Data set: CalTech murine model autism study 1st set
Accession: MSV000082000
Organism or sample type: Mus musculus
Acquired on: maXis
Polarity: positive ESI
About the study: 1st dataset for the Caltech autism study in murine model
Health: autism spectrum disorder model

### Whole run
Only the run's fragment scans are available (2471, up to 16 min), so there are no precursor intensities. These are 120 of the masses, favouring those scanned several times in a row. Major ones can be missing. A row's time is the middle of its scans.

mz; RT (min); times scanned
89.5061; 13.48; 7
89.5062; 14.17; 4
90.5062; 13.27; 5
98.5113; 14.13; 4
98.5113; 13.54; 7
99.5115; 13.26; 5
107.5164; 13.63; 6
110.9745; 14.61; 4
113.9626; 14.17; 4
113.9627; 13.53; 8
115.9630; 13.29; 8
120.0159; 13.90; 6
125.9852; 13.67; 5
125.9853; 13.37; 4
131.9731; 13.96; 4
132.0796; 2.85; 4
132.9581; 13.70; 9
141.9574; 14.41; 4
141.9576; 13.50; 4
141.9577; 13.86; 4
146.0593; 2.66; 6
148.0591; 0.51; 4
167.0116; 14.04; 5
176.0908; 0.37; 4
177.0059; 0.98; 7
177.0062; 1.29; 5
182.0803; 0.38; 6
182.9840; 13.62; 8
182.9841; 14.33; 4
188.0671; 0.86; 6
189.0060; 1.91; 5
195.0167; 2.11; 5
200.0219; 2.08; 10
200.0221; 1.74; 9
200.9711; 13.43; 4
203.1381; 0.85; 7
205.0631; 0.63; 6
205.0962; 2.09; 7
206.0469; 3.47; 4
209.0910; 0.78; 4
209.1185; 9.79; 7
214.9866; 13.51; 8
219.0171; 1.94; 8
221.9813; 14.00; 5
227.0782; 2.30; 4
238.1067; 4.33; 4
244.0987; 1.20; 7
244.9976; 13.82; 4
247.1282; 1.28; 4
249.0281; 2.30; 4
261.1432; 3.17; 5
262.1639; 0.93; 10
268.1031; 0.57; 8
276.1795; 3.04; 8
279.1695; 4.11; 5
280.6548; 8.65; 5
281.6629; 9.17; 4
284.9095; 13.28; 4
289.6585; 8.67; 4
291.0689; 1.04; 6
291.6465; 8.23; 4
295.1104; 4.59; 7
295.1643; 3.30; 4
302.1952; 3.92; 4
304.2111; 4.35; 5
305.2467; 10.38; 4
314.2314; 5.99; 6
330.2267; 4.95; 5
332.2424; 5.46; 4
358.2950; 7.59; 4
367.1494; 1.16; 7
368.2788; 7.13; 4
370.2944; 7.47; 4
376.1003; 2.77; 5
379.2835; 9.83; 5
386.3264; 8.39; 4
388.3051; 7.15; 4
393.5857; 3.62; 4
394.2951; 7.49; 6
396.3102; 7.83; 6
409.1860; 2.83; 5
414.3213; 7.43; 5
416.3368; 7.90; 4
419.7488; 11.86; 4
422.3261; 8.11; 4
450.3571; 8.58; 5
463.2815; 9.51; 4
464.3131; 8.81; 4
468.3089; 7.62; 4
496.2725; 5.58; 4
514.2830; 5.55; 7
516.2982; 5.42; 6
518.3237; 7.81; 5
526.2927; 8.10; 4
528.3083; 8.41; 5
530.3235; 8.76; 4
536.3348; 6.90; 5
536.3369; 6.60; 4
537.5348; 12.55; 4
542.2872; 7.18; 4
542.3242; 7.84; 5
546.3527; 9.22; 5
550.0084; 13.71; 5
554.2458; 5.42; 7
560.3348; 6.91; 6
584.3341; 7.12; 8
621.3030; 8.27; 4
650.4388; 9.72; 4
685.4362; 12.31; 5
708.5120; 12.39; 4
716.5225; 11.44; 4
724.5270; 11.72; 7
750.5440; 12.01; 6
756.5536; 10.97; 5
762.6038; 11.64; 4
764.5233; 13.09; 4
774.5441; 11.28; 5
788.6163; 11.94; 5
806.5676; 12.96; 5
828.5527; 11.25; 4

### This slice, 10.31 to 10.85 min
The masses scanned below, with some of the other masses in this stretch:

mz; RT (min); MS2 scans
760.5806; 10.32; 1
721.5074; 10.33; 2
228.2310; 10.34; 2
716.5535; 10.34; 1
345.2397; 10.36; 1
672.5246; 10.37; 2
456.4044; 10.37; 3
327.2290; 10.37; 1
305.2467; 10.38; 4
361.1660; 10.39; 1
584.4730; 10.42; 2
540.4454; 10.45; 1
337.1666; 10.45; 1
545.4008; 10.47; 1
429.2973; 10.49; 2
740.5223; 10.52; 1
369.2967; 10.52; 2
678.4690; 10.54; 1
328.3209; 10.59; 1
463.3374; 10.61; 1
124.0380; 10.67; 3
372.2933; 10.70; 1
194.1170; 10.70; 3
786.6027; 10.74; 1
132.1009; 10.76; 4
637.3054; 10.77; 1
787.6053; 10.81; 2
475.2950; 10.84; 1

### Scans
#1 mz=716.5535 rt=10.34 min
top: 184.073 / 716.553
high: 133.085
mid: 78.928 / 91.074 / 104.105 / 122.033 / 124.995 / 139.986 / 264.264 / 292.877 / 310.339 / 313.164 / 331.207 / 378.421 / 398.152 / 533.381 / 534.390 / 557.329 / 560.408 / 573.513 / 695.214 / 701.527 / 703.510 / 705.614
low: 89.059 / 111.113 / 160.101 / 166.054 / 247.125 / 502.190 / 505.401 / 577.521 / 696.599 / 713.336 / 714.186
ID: Lipid: PC O-32:2 (C40H78NO7P, [M+H]+).
Peak assignments:
91.074 C4H11O2+
184.073 C5H15NO4P+
505.401 C28H58O5P+
534.390 C28H57NO6P+
716.553 precursor

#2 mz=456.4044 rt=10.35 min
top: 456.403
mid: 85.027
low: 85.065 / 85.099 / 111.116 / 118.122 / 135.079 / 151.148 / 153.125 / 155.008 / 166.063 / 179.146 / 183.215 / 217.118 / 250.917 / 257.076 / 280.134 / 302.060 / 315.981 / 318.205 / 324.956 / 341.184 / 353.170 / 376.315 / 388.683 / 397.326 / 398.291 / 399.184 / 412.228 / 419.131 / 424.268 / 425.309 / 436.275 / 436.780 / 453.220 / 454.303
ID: Ion formula probably C27H54NO4+.

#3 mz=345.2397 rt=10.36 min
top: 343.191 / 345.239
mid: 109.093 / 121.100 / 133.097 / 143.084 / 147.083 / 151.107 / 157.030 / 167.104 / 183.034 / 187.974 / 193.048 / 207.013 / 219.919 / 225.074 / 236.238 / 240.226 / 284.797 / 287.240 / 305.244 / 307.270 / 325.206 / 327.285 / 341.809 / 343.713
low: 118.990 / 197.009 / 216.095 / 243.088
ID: Low-mass fragments fit 143.084 C11H11+, 121.100 C9H13+.

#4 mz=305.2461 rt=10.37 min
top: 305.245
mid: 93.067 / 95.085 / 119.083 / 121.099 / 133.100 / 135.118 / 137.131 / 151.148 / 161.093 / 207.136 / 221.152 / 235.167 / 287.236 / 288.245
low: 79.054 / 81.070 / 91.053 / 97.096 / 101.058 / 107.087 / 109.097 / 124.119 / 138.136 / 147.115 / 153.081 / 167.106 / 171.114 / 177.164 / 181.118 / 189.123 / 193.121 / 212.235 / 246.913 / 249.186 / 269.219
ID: Composition C20H33O2+; not identified further. Confidence 1.00.
Peak assignments:
79.054 C6H7+
81.070 C6H9+
91.053 C7H7+
95.085 C7H11+
133.100 C10H13+
137.131 C10H17+
147.115 C11H15+
151.148 C11H19+
167.106 C10H15O2+
193.121 C12H17O2+
207.136 C13H19O2+ (loss of C7H14)
221.152 C14H21O2+ (loss of C6H12)
235.167 C15H23O2+ (loss of C5H10)
287.236 C20H31O+ (loss of H2O)
288.245 C20H32O+•
305.245 precursor

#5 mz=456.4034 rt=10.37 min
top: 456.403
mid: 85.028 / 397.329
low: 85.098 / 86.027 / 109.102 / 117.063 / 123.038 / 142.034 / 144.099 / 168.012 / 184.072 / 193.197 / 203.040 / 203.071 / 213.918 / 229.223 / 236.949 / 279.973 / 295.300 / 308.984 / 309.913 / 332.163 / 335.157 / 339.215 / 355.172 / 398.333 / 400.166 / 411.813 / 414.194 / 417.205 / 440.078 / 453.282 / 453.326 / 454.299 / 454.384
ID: Composition C27H54NO4+; not identified further. Confidence 0.98. Class: Fatty Acyls.
Peak assignments:
85.028 C4H5O2+
397.329 C24H45O4+ (loss of C3H9N)
456.403 precursor

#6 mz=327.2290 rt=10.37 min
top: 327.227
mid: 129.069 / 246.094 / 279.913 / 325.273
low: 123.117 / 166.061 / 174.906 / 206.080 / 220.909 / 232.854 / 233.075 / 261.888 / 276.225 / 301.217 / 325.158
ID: Composition C20H32NaO2+; not identified further. Another ion of the same compound would help confirm this.

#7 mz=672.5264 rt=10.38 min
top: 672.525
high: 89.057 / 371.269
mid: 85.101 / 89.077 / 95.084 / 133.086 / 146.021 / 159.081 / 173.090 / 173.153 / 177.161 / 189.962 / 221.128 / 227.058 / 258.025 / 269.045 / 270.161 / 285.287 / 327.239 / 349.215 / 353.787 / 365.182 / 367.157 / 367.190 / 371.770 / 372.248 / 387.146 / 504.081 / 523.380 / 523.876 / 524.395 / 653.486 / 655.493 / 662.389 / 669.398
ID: Mass differences fit NH3 to 655.493. Low-mass fragments fit 173.153 C10H21O2+, 85.101 C6H13+.

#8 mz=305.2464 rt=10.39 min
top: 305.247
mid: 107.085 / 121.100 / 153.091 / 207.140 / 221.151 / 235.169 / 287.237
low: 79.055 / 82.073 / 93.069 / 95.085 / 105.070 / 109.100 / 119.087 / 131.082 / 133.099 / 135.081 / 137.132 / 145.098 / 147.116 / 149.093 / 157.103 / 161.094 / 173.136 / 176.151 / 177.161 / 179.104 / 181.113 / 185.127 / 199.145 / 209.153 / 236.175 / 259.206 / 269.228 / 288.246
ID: Tentatively the lipid FA 20:4 (C20H32O2, [M+H]+). Confidence 0.65.
Peak assignments:
93.069 C7H9+
95.085 C7H11+
105.070 C8H9+
107.085 C8H11+
109.100 C8H13+
121.100 C9H13+
137.132 C10H17+
147.116 C11H15+
153.091 C9H13O2+
161.094 C11H13O+
177.161 C13H21+
209.153 C13H21O2+ (loss of C7H12)
221.151 C14H21O2+ (loss of C6H12)
235.169 C15H23O2+ (loss of C5H10)
287.237 C20H31O+ (loss of H2O)
305.247 precursor

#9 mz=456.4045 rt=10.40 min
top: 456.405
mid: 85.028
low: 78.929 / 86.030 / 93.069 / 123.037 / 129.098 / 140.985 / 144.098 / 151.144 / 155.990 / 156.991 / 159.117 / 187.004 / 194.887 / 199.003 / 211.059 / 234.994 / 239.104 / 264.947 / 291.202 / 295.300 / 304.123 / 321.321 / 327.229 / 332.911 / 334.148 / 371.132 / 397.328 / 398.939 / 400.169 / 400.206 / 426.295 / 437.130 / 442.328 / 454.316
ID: Ion formula probably C27H54NO4+.

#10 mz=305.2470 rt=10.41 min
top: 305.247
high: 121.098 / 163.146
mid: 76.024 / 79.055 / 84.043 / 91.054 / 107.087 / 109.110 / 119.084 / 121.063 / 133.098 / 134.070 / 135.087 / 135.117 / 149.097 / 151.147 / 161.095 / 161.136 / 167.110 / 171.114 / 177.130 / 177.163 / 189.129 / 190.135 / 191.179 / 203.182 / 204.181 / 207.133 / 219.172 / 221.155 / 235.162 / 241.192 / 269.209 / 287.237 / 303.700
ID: Tentatively the lipid FA 20:4 (C20H32O2, [M+H]+).

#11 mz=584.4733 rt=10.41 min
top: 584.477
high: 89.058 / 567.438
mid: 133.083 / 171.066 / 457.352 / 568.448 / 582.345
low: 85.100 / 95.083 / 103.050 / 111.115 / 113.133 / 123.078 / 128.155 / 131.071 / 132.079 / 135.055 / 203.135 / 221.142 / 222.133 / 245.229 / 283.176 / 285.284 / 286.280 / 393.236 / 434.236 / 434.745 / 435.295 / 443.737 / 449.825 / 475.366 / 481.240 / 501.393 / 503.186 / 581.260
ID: Low-mass fragments fit 113.133 C8H17+, 111.115 C8H15+, 85.100 C6H13+.

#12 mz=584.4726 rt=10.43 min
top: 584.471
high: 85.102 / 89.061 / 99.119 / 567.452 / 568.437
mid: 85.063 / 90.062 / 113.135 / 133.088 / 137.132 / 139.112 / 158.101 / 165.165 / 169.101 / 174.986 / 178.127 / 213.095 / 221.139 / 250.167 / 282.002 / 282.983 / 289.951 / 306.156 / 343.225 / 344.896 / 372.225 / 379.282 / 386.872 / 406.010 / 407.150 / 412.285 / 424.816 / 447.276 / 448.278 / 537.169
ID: Ion formula probably C30H66NO9+.

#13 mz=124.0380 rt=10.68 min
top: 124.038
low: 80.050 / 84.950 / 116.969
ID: [M+H]+ of C6H5NO2; a weak lead is nicotinic acid, O=C(O)c1cccnc1 or something close to it. This scan alone may not settle the call. Confidence 0.53.
Peak assignments:
80.050 C5H6N+ (loss of CO2)
124.038 precursor
Candidates for C6H5NO2 [M+H]+, with the chance of each:
nicotinic acid, O=C(O)c1cccnc1 (0.49)
Isonicotinic acid, O=C(O)c1ccncc1 (0.07)
Picolinic acid, O=C(O)c1ccccn1 (0.04)
none of these (0.40)

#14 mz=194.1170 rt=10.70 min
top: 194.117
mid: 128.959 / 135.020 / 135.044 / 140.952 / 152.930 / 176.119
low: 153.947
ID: Ion formula probably C11H16NO2+.

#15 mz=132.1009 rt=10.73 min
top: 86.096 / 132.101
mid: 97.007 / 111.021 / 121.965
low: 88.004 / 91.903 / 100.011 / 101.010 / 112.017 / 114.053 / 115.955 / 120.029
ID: [M+H]+ of C6H13NO2; a weak lead is Leucine, CC(C)CC(N)C(=O)O or something close to it. Confidence 0.57. Class: Carboxylic acids and derivatives. This scan alone may not settle the call.
Peak assignments:
86.096 C5H12N+ (loss of CH2O2)
132.101 precursor

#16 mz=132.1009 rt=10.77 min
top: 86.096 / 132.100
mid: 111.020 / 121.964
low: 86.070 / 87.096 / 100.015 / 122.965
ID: [M+H]+ of C6H13NO2; a weak lead is Leucine, CC(C)CC(N)C(=O)O or something close to it. Confidence 0.51. Class: Carboxylic acids and derivatives. This scan alone may not settle the call.
Peak assignments:
86.096 C5H12N+ (loss of CH2O2)
132.100 precursor

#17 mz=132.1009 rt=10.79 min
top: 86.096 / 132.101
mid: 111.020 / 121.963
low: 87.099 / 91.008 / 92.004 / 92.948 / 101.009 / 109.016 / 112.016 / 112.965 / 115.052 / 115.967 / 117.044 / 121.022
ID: C6H14NO2+; most likely C6H13NO2 as [M+H]+. No structure assigned. Confidence 0.92. Class: Carboxylic acids and derivatives. This scan alone may not settle the call.
Peak assignments:
86.096 C5H12N+ (loss of CH2O2)
132.101 precursor
Candidates for C6H13NO2 [M+H]+, with the chance of each:
Leucine, CC(C)CC(N)C(=O)O (0.45)
Isoleucine, CCC(C)C(N)C(=O)O (0.09)
none of these (0.46)

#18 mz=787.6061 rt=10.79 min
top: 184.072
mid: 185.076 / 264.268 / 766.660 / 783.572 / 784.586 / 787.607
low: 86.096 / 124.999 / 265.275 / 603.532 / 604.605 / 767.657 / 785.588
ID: Ion formula probably C44H85NO8P+. The selected precursor is its M+1 isotope peak. Confidence 0.76.

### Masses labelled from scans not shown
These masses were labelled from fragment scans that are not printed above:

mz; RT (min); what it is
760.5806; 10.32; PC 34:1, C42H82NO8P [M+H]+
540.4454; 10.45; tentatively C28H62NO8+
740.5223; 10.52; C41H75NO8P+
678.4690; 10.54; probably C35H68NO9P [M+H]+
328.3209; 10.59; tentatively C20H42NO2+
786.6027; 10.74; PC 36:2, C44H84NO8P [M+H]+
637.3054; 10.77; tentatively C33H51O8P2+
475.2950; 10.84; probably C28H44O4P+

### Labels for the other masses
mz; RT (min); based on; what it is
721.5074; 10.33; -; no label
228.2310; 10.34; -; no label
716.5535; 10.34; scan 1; PC O-32:2, C40H78NO7P [M+H]+
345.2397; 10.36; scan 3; no label
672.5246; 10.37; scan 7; no label
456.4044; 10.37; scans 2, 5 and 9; tentatively C27H54NO4+
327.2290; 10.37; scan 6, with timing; probably [M+Na]+ of the molecule that gives 305.2467 (tentatively FA 20:4)
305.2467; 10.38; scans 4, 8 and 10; tentatively FA 20:4, C20H32O2 [M+H]+
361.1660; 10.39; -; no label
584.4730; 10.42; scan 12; tentatively C30H66NO9+
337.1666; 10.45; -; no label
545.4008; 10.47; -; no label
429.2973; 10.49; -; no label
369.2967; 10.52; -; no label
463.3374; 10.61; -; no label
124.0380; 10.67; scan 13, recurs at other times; tentatively nicotinic acid or an isomer, C6H5NO2 [M+H]+ (perhaps background, or a peak's tail)
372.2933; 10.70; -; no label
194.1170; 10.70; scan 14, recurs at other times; tentatively C11H16NO2+ (perhaps background, or a peak's tail)
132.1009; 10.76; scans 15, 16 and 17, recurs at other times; tentatively Leucine or an isomer, C6H13NO2 [M+H]+ (perhaps background, or a peak's tail)
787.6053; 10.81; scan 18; perhaps an isotope peak of C44H85NO8P+

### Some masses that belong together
- At 10.38 min, 2 masses probably come from one molecule, tentatively FA 20:4 (C20H32O2): 305.2467 [M+H]+ and 327.2290 [M+Na]+.